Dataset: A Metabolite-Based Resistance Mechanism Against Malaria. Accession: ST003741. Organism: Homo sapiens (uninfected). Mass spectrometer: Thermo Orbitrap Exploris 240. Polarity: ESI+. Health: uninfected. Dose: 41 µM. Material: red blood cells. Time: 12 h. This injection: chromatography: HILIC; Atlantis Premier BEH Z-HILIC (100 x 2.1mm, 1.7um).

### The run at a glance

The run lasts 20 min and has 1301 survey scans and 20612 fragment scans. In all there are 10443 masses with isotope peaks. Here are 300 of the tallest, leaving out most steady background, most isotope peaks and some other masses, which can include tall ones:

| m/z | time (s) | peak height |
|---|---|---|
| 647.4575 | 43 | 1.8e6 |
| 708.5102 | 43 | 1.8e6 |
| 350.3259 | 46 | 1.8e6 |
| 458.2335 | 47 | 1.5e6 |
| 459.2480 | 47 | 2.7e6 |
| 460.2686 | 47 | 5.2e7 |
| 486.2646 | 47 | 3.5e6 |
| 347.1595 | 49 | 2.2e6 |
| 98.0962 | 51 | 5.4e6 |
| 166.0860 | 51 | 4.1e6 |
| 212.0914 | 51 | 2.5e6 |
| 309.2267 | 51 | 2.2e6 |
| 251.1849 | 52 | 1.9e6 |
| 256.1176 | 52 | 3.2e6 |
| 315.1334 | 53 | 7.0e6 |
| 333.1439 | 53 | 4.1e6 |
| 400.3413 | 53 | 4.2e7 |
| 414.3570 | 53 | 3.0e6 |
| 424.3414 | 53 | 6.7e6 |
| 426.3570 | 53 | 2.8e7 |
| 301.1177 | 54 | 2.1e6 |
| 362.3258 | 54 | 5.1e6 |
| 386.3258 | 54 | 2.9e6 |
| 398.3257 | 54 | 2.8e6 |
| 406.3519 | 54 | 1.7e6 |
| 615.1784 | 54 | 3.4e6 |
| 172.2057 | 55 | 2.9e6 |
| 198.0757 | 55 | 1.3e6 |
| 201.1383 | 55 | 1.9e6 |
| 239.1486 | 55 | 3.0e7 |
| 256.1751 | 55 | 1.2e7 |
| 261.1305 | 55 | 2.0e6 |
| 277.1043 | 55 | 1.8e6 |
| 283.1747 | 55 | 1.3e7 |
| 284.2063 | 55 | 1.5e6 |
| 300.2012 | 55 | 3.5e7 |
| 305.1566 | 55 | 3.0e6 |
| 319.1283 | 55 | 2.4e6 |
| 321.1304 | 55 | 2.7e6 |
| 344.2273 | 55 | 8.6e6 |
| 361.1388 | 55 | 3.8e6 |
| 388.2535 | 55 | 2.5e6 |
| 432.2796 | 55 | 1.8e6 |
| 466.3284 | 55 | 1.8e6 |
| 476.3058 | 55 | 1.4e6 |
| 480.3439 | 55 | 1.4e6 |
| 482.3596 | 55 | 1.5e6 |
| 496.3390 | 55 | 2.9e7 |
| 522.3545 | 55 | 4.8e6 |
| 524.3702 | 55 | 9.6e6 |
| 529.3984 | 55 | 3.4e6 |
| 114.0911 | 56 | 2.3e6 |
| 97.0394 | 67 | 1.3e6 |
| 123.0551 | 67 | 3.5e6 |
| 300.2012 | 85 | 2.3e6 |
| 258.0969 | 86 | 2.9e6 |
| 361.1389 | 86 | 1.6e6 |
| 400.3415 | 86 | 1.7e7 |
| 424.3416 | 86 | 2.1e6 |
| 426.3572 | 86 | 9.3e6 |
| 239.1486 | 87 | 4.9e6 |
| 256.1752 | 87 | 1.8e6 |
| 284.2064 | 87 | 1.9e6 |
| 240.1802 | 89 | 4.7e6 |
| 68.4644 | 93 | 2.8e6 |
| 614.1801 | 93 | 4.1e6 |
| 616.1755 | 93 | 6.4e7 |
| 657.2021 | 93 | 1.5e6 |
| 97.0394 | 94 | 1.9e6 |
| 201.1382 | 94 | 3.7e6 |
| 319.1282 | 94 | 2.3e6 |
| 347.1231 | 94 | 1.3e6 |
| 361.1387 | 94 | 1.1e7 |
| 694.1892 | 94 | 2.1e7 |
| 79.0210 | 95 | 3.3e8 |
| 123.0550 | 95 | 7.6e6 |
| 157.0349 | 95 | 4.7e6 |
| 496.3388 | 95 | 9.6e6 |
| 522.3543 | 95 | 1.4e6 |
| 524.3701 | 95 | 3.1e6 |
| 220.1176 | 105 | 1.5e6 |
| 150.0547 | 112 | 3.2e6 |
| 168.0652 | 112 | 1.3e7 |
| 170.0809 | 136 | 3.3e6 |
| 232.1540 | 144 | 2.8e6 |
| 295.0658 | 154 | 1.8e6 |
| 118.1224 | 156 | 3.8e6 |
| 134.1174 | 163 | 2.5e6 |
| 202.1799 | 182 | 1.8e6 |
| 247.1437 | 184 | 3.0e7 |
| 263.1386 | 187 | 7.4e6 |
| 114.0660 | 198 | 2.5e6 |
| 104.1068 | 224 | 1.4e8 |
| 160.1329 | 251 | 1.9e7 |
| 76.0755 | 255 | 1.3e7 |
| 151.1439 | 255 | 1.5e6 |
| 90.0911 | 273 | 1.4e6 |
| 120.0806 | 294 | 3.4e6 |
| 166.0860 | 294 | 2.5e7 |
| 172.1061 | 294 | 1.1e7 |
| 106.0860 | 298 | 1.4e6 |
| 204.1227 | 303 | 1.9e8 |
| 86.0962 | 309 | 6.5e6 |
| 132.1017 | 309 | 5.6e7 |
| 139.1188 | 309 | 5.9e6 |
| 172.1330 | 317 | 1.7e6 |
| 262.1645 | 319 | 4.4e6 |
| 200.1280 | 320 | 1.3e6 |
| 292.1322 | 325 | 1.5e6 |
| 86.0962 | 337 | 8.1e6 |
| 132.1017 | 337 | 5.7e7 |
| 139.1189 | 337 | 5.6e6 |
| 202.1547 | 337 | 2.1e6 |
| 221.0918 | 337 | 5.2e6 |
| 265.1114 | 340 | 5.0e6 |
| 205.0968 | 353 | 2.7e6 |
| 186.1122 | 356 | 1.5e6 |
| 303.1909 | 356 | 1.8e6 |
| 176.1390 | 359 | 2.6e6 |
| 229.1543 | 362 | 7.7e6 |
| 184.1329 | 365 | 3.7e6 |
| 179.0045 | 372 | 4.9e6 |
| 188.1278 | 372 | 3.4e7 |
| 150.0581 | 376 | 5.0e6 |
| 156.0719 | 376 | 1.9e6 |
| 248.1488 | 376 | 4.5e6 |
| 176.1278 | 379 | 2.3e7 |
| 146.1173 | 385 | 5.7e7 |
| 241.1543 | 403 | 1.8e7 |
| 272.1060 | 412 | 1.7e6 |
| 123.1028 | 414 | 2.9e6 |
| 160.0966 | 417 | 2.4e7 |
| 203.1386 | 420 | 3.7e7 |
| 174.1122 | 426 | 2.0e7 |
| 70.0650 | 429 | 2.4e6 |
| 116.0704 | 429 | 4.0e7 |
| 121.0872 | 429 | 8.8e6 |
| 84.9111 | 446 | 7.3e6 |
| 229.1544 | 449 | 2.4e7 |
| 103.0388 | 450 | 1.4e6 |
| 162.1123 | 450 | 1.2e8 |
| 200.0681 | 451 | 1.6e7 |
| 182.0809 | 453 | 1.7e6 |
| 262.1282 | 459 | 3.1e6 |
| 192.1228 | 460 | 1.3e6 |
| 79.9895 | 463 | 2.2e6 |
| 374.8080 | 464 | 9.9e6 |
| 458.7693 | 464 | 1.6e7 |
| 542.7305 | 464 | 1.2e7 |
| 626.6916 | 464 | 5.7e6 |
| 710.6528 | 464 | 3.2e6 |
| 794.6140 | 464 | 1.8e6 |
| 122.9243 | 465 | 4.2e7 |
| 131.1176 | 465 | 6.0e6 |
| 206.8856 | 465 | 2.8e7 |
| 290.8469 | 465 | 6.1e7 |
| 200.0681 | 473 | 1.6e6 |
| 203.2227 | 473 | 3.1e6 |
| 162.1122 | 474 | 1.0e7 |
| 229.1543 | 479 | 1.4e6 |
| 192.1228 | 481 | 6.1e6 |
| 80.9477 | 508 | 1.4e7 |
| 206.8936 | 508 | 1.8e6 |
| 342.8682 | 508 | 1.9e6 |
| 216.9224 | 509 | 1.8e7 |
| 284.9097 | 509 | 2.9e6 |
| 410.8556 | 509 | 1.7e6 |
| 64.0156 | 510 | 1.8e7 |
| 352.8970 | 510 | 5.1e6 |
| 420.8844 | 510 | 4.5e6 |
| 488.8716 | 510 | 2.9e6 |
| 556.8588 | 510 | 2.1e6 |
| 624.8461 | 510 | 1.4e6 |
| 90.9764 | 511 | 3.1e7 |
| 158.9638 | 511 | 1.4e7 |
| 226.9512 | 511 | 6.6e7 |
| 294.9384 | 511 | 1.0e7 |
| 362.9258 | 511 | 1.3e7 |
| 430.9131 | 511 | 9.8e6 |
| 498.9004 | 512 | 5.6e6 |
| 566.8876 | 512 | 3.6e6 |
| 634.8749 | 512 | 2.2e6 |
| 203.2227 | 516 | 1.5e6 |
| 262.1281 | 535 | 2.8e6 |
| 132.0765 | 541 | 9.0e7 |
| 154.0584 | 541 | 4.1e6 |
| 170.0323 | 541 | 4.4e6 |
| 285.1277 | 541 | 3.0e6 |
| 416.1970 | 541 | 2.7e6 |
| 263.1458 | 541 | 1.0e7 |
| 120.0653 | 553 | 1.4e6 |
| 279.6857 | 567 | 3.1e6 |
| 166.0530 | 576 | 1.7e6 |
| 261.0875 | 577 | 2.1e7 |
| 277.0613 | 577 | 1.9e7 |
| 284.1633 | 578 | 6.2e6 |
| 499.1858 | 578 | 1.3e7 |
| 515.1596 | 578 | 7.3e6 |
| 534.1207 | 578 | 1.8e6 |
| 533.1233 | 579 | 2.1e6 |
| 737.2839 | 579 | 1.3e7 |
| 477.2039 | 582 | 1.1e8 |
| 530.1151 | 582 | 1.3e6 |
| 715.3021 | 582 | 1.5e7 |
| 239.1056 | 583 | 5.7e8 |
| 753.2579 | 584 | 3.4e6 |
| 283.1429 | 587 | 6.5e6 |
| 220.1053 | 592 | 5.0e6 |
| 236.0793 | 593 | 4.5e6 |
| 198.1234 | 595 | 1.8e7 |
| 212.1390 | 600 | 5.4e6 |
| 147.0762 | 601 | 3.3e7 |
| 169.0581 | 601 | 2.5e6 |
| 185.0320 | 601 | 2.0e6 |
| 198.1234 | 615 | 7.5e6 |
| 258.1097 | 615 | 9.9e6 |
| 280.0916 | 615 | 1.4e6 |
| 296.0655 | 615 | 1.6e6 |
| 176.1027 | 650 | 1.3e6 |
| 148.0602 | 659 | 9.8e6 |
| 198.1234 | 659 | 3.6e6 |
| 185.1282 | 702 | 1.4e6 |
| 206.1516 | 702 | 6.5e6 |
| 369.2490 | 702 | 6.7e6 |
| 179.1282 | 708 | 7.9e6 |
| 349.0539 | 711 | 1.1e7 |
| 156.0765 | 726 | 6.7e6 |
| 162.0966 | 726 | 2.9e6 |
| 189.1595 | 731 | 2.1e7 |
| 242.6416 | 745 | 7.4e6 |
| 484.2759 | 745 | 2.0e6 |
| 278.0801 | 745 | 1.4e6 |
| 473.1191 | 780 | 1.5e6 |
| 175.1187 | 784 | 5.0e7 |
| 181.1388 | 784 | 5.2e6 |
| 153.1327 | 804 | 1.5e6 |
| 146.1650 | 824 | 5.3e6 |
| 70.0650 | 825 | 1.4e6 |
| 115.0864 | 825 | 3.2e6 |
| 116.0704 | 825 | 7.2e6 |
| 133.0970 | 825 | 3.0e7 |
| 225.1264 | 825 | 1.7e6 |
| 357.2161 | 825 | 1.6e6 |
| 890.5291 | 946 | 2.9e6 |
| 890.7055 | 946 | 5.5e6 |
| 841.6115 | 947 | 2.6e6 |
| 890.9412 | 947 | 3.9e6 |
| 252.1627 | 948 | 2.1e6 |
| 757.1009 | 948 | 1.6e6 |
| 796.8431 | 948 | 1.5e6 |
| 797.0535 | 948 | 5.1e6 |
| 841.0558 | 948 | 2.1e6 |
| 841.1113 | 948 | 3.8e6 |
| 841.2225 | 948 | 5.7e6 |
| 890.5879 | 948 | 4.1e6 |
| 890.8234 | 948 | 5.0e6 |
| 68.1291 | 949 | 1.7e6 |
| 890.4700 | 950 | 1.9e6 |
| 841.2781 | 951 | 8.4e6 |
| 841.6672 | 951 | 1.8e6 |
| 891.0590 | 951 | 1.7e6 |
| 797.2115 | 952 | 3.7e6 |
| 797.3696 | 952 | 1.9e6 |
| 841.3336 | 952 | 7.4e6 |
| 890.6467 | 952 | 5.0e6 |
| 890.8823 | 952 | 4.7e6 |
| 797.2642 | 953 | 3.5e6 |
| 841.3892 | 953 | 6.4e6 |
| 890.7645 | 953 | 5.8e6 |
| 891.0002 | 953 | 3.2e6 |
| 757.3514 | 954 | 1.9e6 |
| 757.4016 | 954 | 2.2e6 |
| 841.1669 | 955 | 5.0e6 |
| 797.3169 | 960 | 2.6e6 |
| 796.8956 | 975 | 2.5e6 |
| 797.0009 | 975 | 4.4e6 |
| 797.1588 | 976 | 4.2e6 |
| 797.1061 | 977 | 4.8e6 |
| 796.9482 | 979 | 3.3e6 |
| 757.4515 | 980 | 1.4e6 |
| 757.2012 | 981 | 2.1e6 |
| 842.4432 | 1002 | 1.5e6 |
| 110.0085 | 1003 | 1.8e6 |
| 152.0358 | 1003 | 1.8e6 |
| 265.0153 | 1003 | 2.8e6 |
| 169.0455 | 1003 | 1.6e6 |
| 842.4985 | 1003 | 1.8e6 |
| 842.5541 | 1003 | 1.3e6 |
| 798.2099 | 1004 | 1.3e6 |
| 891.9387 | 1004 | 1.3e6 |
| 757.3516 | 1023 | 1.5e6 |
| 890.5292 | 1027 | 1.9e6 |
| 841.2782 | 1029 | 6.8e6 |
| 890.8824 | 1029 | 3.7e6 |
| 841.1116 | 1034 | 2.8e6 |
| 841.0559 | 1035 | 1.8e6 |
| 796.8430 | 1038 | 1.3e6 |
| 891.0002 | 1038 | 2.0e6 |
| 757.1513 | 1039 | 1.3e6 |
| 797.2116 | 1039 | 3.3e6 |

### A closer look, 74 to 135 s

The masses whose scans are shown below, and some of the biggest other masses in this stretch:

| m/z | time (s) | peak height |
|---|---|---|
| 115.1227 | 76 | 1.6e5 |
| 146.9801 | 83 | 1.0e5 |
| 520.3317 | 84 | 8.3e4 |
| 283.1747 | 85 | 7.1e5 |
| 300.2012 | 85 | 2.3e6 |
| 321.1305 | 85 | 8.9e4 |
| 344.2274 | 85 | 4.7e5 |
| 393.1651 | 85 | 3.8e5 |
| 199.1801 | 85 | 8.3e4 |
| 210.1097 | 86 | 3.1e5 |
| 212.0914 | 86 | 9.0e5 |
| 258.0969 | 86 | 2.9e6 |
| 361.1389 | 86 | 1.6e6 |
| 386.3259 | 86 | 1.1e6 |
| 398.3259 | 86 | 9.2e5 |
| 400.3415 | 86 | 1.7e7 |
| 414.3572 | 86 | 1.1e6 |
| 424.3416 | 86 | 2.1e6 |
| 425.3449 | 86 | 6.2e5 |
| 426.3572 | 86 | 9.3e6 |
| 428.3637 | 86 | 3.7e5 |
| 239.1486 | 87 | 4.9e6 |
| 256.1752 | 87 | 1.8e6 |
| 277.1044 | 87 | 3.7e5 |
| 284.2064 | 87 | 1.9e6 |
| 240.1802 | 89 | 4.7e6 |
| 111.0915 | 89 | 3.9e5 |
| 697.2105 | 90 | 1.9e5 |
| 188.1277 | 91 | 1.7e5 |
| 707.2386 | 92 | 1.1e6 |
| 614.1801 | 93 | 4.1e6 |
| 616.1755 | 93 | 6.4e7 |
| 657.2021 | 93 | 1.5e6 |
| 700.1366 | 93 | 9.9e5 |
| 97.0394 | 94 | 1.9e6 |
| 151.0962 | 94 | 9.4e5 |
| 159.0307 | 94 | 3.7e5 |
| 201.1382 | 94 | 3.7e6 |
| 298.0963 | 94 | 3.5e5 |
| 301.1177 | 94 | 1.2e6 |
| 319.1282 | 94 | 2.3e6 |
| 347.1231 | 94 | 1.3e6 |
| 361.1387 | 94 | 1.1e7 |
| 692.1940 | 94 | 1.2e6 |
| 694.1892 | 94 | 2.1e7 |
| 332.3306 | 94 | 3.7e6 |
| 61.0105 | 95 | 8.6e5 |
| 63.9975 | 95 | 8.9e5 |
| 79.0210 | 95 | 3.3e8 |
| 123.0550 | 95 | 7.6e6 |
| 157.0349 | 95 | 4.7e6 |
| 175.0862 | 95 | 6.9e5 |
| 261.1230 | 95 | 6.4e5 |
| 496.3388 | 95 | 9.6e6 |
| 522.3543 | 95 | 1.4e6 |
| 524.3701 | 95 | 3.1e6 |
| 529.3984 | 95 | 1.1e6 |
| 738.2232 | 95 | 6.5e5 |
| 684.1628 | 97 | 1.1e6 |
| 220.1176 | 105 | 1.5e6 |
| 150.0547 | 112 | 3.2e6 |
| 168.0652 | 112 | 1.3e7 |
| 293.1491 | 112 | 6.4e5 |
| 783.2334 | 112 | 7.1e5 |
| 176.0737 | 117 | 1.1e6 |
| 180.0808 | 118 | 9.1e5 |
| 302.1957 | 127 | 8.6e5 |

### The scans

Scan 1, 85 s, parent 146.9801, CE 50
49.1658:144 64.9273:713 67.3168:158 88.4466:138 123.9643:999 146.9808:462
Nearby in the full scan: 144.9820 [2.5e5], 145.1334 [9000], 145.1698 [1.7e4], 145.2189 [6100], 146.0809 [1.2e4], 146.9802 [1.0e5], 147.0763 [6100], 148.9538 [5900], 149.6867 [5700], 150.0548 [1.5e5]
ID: Reads as inorganic or metal-containing ion.

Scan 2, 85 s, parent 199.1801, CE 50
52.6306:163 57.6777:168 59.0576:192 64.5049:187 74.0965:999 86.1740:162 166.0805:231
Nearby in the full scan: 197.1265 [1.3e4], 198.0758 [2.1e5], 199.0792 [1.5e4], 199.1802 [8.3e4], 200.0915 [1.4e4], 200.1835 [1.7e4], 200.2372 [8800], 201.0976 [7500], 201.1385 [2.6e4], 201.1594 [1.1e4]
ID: Ion C11H23N2O+, likely [M+H]+ of C11H22N2O; structure open. Much of the strong signal is not assigned to this ion.

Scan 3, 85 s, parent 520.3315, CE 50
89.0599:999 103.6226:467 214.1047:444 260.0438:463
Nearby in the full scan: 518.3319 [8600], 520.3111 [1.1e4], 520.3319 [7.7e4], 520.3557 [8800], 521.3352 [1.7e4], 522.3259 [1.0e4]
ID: Best ion formula, uncertain: C22H50NO12+. This scan alone may not settle the call. Much of the strong signal is not assigned to this ion.

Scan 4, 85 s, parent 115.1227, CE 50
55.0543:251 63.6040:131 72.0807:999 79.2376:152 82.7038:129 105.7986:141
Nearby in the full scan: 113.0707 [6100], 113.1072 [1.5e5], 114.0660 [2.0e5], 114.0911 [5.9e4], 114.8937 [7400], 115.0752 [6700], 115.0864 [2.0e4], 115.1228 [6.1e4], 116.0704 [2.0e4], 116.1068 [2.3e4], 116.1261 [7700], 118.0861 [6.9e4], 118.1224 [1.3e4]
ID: Ion C6H15N2+, likely [M+H]+ of C6H14N2; structure open.
Candidates for C6H14N2 [M+H]+, with the chance of each: 2,4,5-trimethylimidazolidine, CC1NC(C)C(C)N1 (5%) | 2-methyl-1,3-diazepane, CC1NCCCCN1 (4%) | N'-ethenylbutane-1,4-diamine, C=CNCCCCN (4%) | 2-(aziridin-1-yl)-2-methylpropan-1-amine, CC(C)(CN)N1CC1 (3%) | something else (84%)

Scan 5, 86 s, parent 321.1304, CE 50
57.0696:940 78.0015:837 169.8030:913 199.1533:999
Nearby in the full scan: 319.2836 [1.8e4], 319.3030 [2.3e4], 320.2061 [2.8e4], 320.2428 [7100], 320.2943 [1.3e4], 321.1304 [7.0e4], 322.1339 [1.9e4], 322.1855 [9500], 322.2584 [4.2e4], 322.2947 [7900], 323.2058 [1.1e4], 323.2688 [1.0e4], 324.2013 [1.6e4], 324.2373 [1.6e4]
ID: The ion is C12H26KO7+. This ion alone may not settle the call.

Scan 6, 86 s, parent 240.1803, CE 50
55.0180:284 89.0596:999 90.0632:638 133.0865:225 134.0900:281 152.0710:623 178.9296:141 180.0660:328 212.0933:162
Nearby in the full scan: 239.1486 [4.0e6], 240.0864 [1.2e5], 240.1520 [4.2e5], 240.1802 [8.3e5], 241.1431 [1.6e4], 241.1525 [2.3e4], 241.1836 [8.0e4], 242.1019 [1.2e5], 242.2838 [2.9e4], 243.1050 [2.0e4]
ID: Assigned ions: 89.0596 C4H9O2+, 55.0180 C3H3O+. Best ion formula, uncertain: C10H26NO5+. Much of the strong signal is not assigned to this ion.

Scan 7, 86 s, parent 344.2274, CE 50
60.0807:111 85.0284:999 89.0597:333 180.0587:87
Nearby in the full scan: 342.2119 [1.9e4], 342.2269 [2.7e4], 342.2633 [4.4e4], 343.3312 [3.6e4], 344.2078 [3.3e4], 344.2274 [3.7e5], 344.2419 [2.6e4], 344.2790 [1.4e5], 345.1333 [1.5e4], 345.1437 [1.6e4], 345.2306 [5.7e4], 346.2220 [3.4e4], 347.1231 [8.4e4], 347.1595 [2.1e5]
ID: Best structure, with high confidence: heptaethylene glycol, OCCOCCOCCOCCOCCOCCOCCO (C14H30O8, [M+NH4]+). Class: Organooxygen compounds. This scan alone may not settle the call.
Candidates for C14H30O8 [M+NH4]+, with the chance of each: heptaethylene glycol, OCCOCCOCCOCCOCCOCCOCCO (90%) | something else (10%)

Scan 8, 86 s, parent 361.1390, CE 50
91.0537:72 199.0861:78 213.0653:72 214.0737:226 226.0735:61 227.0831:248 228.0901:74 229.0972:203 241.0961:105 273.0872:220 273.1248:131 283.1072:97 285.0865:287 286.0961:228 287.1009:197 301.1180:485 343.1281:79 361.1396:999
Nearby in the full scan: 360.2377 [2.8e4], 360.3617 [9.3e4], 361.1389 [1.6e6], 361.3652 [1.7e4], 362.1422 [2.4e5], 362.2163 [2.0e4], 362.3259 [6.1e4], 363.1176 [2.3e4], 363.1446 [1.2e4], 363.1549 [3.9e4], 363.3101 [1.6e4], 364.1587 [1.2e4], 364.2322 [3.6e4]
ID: Mass differences fit H2O to 343.1281, C2H4O2 to 301.1180, C5H8O4 to 229.0972, C6H10O5 to 199.0861. Ion C18H21N2O6+, likely [M+H]+ of C18H20N2O6; structure open.

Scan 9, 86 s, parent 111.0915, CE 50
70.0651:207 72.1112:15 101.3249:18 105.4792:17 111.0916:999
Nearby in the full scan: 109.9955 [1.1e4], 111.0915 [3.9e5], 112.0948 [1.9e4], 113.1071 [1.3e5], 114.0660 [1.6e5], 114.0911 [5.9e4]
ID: The ion is C6H11N2+. This scan alone may not settle the call.

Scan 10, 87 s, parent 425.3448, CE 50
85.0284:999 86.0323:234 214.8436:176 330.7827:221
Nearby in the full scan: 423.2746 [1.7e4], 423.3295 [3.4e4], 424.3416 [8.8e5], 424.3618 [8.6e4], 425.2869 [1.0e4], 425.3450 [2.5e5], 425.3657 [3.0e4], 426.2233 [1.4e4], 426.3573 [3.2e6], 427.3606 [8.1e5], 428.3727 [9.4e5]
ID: The ion is C25H46NO4+. Class: Fatty Acyls. The selected precursor is its M+1 isotope peak.

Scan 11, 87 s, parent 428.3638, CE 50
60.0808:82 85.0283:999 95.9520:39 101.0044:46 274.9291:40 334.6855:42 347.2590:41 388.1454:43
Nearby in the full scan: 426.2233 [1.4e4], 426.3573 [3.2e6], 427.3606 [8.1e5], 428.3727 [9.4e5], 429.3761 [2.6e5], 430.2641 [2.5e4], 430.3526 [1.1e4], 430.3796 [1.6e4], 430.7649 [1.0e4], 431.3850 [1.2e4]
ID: The ion is C25H48NO4+. Class: Fatty Acyls. The selected precursor is its M+2 isotope peak. The spectrum may be mixed.

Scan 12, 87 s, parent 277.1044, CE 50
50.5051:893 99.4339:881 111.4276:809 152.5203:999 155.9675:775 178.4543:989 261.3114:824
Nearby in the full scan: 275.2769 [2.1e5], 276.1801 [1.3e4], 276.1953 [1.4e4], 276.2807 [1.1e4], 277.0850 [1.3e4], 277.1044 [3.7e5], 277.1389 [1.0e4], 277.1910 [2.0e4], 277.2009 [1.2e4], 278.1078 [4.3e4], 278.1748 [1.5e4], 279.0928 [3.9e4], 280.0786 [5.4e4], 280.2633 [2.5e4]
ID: The ion is C10H22KO6+. This ion alone may not settle the call. Much of the strong signal is not assigned to this ion.

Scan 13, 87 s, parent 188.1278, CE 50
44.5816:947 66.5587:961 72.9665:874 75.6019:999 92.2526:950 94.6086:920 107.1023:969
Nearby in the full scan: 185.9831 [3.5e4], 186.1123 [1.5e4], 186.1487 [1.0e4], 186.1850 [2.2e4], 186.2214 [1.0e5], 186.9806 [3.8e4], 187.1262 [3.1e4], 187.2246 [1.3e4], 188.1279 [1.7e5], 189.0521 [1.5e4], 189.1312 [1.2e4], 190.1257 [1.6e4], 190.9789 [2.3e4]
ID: Best ion formula, uncertain: C9H18NO3+. This scan alone may not settle the call. Much of the strong signal is not assigned to this ion.

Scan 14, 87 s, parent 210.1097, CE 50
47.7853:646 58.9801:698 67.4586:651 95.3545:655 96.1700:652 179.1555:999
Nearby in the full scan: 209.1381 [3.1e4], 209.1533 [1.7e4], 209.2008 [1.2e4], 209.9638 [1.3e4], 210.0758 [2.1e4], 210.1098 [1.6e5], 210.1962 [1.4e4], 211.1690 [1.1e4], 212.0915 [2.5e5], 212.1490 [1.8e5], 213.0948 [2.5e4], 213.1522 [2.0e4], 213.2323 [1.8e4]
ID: Best ion formula, uncertain: C9H17NNaO3+. This ion alone may not settle the call. Much of the strong signal is not assigned to this ion.

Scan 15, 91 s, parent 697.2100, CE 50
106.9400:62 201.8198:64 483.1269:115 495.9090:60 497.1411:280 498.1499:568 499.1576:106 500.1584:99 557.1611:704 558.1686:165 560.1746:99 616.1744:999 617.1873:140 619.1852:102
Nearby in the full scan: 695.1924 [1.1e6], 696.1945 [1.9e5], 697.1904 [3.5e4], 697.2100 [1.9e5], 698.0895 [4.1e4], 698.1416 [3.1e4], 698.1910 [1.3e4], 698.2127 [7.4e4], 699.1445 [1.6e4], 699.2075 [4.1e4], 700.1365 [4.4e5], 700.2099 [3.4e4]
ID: Candidate ion formulas, none certain: C33H38NaO15+, score 0.11.

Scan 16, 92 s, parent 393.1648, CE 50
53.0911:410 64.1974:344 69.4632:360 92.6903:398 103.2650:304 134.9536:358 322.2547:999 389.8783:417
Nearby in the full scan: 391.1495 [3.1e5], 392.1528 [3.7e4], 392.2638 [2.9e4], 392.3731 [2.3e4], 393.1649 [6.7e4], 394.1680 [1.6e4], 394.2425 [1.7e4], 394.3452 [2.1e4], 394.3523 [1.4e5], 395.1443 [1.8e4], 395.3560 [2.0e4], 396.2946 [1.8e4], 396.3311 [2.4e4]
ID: Best ion formula, uncertain: C19H25N2O7+. This scan alone may not settle the call. Much of the strong signal is not assigned to this ion.

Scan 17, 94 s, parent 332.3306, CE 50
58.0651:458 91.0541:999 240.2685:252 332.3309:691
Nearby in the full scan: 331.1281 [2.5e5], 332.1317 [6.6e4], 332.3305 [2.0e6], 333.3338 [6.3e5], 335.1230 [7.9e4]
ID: Benzyl-dimethyl-tetradecylammonium, CCCCCCCCCCCCCC[N+](C)(C)Cc1ccccc1 or a close isomer (C23H42N, [M]+). Class: Benzene and substituted derivatives.

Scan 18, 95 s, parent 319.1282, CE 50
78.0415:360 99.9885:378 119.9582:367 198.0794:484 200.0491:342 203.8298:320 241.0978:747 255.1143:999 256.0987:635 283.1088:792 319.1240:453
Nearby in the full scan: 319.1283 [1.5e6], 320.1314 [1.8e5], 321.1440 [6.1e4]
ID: The ion is C16H19N2O5+. This scan alone may not settle the call.

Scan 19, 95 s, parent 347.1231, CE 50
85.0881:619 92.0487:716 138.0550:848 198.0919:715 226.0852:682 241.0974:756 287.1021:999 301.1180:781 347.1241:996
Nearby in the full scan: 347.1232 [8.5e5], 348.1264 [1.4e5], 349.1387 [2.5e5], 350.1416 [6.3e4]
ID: Mass differences fit CH2O2 to 301.1180, C2H4O2 to 287.1021. Assigned product ions: 301.1180 C16H17N2O4+, 287.1021 C15H15N2O4+, 138.0550 C7H8NO2+. Ion C17H19N2O6+, likely [M+H]+ of C17H18N2O6; structure open.
Candidates for C17H18N2O6 [M+H]+, with the chance of each: O=Cc1cc(CCC(=O)O)c(Cc2[nH]c(C=O)cc2CCC(=O)O)[nH]1 (6%) | Nifedipine, COC(=O)C1=C(C)NC(C)=C(C(=O)OC)C1c1ccccc1[N+](=O)[O-] (5%) | something else (89%)

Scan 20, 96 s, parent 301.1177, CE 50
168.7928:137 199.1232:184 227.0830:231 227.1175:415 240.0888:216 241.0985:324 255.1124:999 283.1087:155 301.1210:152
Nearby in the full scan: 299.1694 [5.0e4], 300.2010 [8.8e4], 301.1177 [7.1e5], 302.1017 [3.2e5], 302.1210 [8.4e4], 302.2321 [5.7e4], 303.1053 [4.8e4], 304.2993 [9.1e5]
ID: Comes out with scan 19, which has this ion among its fragments, so it may be a piece broken off in the ion source. Without that clue: Mass differences fit CH2O2 to 255.1124, C2H2O3 to 227.1175. Peaks explained: 255.1124 C15H15N2O2+, 227.1175 C14H15N2O+. Ion C16H17N2O4+, likely [M+H]+ of C16H16N2O4; structure open.
Candidates for C16H16N2O4 [M+H]+, with the chance of each: C=CC1=C(C)C(=CC2=C(C)C(=CCC(=O)O)C(=O)N2)NC1=O (in silico) (5%) | C=CC1=C(C)C(=O)NC1=CC1=C(C)C(=CCC(=O)O)C(=O)N1 (in silico) (5%) | something else (90%)

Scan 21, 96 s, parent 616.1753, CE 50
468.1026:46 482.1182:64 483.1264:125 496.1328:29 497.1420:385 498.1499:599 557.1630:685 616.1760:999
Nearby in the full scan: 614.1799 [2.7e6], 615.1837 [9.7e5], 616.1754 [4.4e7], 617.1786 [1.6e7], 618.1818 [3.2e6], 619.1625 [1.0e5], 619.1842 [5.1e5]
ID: Candidate ion formulas, none certain: C24H36NNaO14P+, score 0.36.

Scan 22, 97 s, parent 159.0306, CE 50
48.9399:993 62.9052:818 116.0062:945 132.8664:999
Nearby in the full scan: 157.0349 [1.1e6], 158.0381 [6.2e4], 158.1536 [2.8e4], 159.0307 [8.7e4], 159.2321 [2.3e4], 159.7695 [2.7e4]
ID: Reads as inorganic or metal-containing ion.

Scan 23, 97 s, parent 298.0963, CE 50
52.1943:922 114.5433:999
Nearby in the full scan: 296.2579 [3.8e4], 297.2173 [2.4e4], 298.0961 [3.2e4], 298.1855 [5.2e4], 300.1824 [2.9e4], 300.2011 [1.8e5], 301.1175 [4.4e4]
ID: Best ion formula, uncertain: C11H16N5O3S+. This scan alone may not settle the call. Much of the strong signal is not assigned to this ion. The spectrum may be mixed.

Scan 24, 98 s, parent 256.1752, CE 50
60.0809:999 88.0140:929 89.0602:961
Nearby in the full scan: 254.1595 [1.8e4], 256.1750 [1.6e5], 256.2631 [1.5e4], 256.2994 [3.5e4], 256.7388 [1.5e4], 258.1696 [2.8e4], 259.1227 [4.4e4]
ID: The ion is C10H26NO6+. This ion alone may not settle the call.

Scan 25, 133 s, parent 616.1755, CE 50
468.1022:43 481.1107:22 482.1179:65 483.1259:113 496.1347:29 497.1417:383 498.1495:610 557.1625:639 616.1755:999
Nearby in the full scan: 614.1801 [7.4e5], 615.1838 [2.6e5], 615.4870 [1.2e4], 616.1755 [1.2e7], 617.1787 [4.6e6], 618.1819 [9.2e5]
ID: Candidate ion formulas, none certain: C24H36NNaO14P+, score 0.36.

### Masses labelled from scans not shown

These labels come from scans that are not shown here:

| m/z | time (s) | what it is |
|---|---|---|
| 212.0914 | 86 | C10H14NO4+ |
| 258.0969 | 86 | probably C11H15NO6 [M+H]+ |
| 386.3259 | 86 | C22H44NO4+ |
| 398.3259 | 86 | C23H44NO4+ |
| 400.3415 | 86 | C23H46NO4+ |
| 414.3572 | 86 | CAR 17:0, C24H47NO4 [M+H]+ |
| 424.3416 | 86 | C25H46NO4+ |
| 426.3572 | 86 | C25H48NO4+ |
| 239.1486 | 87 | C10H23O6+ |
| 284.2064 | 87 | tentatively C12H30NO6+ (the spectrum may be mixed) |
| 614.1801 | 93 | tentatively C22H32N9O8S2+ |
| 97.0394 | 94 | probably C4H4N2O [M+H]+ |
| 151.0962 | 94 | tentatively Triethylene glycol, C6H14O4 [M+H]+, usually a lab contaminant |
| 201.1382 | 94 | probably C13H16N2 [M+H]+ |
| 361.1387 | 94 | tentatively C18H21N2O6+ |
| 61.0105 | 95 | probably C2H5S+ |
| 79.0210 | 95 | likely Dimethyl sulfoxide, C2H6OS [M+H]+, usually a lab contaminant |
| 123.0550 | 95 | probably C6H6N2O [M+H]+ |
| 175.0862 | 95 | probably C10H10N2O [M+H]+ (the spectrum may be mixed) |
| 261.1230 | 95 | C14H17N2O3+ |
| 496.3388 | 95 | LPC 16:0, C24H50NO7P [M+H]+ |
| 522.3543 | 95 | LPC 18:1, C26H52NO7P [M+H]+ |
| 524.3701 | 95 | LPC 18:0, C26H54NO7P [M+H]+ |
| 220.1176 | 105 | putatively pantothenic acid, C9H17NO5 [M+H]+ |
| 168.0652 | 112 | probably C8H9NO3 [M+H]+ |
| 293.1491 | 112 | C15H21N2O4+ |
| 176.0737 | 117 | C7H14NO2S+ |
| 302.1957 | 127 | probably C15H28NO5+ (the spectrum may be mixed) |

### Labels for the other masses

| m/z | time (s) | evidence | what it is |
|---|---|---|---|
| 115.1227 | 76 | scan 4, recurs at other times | probably C6H14N2 [M+H]+ (perhaps background, or a peak's tail) |
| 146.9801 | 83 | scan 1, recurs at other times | probably an inorganic or metal-containing ion (perhaps background, or a peak's tail) |
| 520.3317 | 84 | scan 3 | tentatively C22H50NO12+ (the spectrum may be mixed) |
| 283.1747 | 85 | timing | probably [M+H]+ of the molecule that gives 321.1305 (C12H26O7) |
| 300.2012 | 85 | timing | probably [M+NH4]+ of the molecule that gives 321.1305 (C12H26O7) |
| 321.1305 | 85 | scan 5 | probably C12H26KO7+, which with 283.1747 and 300.2012 fits [M+K]+ of C12H26O7 |
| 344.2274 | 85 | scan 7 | likely heptaethylene glycol, C14H30O8 [M+NH4]+, usually a lab contaminant |
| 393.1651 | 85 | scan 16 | tentatively C19H25N2O7+ (the spectrum may be mixed) |
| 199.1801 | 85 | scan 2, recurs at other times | probably C11H22N2O [M+H]+ (the spectrum may be mixed) (perhaps background, or a peak's tail) |
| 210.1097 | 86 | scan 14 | tentatively C9H17NNaO3+ (the spectrum may be mixed) |
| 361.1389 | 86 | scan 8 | probably C18H20N2O6 [M+H]+ |
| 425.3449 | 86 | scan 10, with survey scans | probably an isotope peak of 424.3416 |
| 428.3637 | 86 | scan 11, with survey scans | probably an isotope peak of 426.3572 |
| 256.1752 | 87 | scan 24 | probably C10H26NO6+, in a PEG-type series, so probably a contaminant |
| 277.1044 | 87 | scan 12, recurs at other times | probably C10H22KO6+ (the spectrum may be mixed) (perhaps background, or a peak's tail) |
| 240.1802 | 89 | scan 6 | tentatively C10H26NO5+ (the spectrum may be mixed) |
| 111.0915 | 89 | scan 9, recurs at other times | probably C6H11N2+ (perhaps background, or a peak's tail) |
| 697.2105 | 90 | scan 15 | not assigned |
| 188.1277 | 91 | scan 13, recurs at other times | tentatively C9H18NO3+ (the spectrum may be mixed) (perhaps background, or a peak's tail) |
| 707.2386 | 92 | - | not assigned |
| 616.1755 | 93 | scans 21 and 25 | not assigned |
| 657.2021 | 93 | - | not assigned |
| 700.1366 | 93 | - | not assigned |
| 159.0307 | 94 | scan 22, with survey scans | probably an isotope peak of 157.0349 |
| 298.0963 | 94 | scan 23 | tentatively C11H16N5O3S+ (the spectrum may be mixed) |
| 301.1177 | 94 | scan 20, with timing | C16H17N2O4+, probably an in-source fragment of the molecule that gives 347.1231 (C17H18N2O6) |
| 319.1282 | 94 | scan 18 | probably C16H19N2O5+ |
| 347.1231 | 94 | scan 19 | probably C17H18N2O6 [M+H]+ |
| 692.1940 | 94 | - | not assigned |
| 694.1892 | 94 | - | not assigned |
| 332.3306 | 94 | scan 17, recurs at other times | Benzyl-dimethyl-tetradecylammonium or an isomer, C23H42N [M]+, usually a lab contaminant (perhaps background, or a peak's tail) |
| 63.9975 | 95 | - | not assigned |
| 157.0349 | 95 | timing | probably [2M+H]+ of the molecule that gives 79.0210 (likely Dimethyl sulfoxide), usually a lab contaminant |
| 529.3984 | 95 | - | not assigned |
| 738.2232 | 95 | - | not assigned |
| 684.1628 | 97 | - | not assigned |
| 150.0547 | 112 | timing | probably [M+H-H2O]+ of the molecule that gives 168.0652 (C8H9NO3) |
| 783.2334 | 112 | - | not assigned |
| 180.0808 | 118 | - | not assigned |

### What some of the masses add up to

- At 85 s, 3 masses probably come from one molecule, C12H26O7: 321.1305 [M+K]+, 283.1747 [M+H]+ and 300.2012 [M+NH4]+.
- At 94 s, 2 masses probably come from one molecule, C17H18N2O6: 347.1231 [M+H]+ and 301.1177 fragment.
- At 95 s, 2 masses probably come from one molecule, likely Dimethyl sulfoxide (C2H6OS), usually a lab contaminant: 79.0210 [M+H]+ and 157.0349 [2M+H]+.
- At 112 s, 2 masses probably come from one molecule, C8H9NO3: 168.0652 [M+H]+ and 150.0547 [M+H-H2O]+.